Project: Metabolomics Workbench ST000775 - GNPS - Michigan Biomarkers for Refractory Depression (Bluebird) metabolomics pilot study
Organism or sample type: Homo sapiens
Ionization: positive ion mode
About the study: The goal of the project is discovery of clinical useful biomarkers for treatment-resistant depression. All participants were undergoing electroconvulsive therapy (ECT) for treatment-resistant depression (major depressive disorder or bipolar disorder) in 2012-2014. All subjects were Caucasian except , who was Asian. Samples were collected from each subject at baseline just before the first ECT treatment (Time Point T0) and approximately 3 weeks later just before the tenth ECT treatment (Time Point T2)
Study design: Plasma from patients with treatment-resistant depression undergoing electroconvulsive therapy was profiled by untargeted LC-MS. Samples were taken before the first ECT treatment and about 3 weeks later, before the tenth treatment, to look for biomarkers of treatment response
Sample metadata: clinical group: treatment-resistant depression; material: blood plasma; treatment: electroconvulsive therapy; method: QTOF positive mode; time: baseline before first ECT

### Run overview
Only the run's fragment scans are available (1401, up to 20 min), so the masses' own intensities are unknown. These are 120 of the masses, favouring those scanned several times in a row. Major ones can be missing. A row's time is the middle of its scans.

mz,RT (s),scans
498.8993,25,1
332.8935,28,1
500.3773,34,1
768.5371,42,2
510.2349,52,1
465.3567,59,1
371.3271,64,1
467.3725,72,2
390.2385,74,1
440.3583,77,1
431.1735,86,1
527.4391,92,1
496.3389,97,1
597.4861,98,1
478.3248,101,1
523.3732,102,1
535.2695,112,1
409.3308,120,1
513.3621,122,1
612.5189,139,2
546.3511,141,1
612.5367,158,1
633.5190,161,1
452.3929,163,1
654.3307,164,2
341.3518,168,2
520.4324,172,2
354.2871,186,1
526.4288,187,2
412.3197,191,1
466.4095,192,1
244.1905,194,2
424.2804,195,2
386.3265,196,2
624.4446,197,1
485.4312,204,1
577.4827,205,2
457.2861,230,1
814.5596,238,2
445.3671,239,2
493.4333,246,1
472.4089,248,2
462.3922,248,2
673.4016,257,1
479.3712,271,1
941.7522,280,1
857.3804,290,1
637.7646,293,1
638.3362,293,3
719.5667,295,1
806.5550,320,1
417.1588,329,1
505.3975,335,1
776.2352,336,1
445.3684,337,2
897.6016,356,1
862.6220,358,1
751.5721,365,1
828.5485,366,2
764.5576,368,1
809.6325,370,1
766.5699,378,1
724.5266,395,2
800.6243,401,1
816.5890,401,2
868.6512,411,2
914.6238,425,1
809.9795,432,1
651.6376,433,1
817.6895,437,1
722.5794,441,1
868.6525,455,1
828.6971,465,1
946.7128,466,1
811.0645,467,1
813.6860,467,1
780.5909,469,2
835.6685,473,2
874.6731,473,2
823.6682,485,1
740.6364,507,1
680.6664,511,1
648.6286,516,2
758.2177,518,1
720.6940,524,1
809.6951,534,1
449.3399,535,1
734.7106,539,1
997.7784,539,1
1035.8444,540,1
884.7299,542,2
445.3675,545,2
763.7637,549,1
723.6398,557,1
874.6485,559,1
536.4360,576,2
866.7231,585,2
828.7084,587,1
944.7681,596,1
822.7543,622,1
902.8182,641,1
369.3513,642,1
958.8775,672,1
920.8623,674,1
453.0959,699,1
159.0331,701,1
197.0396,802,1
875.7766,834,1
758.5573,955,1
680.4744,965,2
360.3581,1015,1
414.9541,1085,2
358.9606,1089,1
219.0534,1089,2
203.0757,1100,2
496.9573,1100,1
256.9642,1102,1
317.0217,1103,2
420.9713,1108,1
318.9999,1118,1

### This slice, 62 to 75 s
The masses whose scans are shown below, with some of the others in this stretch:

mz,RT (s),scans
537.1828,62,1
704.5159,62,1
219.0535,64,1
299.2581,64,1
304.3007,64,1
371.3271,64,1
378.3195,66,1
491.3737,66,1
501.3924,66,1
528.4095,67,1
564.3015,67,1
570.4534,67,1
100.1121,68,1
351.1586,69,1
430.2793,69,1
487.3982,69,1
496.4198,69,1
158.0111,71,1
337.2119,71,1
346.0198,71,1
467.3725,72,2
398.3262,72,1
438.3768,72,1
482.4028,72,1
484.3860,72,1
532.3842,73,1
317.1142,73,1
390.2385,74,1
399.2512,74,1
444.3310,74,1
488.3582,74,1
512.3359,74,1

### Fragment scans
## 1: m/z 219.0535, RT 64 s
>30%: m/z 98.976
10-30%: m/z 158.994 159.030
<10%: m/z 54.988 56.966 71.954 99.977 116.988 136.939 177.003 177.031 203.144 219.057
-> Likely metal adduct ion.

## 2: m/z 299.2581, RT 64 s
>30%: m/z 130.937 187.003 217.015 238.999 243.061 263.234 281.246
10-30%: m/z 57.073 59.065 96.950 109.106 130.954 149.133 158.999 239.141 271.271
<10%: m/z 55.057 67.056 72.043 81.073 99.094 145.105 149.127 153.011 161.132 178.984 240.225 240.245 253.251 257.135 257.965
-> Tentative composition C18H35O3+. Some main peaks are unassigned, so the spectrum may be mixed.

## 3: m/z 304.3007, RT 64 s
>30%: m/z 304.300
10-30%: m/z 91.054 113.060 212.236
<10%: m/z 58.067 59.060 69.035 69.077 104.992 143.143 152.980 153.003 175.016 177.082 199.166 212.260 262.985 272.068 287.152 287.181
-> Ion formula C21H38N+; adduct and structure open. This scan alone may not settle the call.

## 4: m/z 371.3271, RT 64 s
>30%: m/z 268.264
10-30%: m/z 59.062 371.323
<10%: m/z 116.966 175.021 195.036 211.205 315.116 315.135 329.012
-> Tentative composition C21H43N2O3+.
Fragment ions: 268.264 = C17H34NO+; 371.323 = C21H43N2O3+ (precursor)

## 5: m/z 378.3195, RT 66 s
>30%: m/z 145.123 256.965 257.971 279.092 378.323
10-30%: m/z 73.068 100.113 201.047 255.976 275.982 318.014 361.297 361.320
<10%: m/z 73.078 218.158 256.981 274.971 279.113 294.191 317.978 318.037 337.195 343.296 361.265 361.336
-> Tentative composition C20H44NO5+. This scan alone may not settle the call. Some main peaks are unassigned, so the spectrum may be mixed.

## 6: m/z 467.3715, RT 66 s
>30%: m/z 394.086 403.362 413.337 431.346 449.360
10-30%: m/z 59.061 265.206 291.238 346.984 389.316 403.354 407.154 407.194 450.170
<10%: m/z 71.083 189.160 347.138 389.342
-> Losses from the precursor: H2O to 449.360. By mass alone: 59.061 C2H7N2+.

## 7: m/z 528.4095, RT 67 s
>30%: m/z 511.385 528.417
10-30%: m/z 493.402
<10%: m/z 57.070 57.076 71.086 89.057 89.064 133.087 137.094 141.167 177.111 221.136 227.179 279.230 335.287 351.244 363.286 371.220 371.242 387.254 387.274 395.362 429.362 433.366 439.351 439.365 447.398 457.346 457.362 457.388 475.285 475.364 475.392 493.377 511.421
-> Losses from the precursor: NH3 to 511.385. By mass alone: 71.086 C5H11+.

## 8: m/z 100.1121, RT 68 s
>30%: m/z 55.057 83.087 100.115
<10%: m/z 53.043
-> Ion formula C6H14N+; adduct and structure open.

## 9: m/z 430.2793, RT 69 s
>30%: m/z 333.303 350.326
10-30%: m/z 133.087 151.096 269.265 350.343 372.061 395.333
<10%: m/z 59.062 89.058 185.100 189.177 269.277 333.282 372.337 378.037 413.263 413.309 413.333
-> Losses from the precursor: SO3 to 350.326. By mass alone: 133.087 C6H13O3+.

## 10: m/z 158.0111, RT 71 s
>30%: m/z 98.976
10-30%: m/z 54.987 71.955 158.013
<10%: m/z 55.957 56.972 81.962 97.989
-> Likely inorganic or metal-containing ion.

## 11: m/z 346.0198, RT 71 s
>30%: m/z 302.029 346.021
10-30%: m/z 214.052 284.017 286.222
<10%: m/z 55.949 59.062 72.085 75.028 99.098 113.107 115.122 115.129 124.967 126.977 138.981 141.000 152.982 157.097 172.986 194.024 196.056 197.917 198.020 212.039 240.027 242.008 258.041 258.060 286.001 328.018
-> Losses from the precursor: C2H4O2 to 286.001. By mass alone: 115.122 C6H15N2+.

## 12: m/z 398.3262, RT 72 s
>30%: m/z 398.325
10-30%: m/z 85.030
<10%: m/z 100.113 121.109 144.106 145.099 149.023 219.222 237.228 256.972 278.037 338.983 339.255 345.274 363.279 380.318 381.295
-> Ion formula C23H44NO4+; adduct and structure open.

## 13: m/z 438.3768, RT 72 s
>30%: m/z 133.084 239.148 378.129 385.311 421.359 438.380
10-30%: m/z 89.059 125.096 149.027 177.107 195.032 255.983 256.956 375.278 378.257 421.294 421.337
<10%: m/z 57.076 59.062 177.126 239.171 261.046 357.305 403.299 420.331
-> Tentative composition C23H52NO6+. This scan alone may not settle the call.

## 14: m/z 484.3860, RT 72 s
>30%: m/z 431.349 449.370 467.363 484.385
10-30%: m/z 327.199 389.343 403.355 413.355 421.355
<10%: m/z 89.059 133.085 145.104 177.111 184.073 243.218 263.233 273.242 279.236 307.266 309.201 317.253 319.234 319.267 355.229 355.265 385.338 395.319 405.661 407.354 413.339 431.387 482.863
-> Tentative composition C24H54NO8+.

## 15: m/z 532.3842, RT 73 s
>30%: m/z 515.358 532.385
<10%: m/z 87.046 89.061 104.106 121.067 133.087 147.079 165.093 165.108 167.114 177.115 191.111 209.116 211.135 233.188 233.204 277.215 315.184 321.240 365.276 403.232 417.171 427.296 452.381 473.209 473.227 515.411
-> Likely CC(C)(C)CC(C)(C)c1ccc(OCCOCCOCCOCCOCCOCCOCCO)cc1 (C28H50O8, [M+NH4]+). Class: Benzene and substituted derivatives. This scan alone may not settle the call.
Fragment ions: 277.215 = C18H29O2+; 403.232 = C20H35O8+; 515.358 = C28H51O8+; 532.385 = C28H54NO8+ (precursor)
Chance of each structure for C28H50O8 [M+NH4]+: CC(C)(C)CC(C)(C)c1ccc(OCCOCCOCCOCCOCCOCCOCCO)cc1: 70%; CCCCCC(C)(C)c1ccc(OCCOCCOCCOCCOCCOCCOCCO)cc1: 3%; something else: 27%

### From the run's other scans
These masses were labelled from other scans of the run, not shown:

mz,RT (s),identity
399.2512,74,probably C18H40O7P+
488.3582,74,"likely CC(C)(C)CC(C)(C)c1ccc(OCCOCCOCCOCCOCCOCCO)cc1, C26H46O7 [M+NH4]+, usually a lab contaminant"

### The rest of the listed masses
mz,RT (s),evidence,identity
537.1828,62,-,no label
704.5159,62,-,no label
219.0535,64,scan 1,probably a metal adduct ion
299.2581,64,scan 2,tentatively C18H35O3+ (the spectrum may be mixed)
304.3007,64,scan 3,probably C21H38N+
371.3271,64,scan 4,tentatively C21H43N2O3+
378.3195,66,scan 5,tentatively C20H44NO5+ (the spectrum may be mixed)
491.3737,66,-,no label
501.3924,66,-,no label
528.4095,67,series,"likely an ethoxylated polymer, in a series with steps of C2H4O"
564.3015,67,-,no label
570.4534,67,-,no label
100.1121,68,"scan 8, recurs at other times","probably C6H14N+ (perhaps background, or a peak's tail)"
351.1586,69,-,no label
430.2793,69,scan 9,no label
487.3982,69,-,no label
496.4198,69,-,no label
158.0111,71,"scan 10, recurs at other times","probably an inorganic or metal-containing ion (perhaps background, or a peak's tail)"
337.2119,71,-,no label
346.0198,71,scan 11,no label
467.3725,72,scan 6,no label
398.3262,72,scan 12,probably C23H44NO4+
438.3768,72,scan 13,tentatively C23H52NO6+
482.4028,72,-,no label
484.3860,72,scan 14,"tentatively C24H54NO8+, in a PEG-type series, so probably a contaminant"
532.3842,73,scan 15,"likely CC(C)(C)CC(C)(C)c1ccc(OCCOCCOCCOCCOCCOCCOCCO)cc1, C28H50O8 [M+NH4]+, usually a lab contaminant"
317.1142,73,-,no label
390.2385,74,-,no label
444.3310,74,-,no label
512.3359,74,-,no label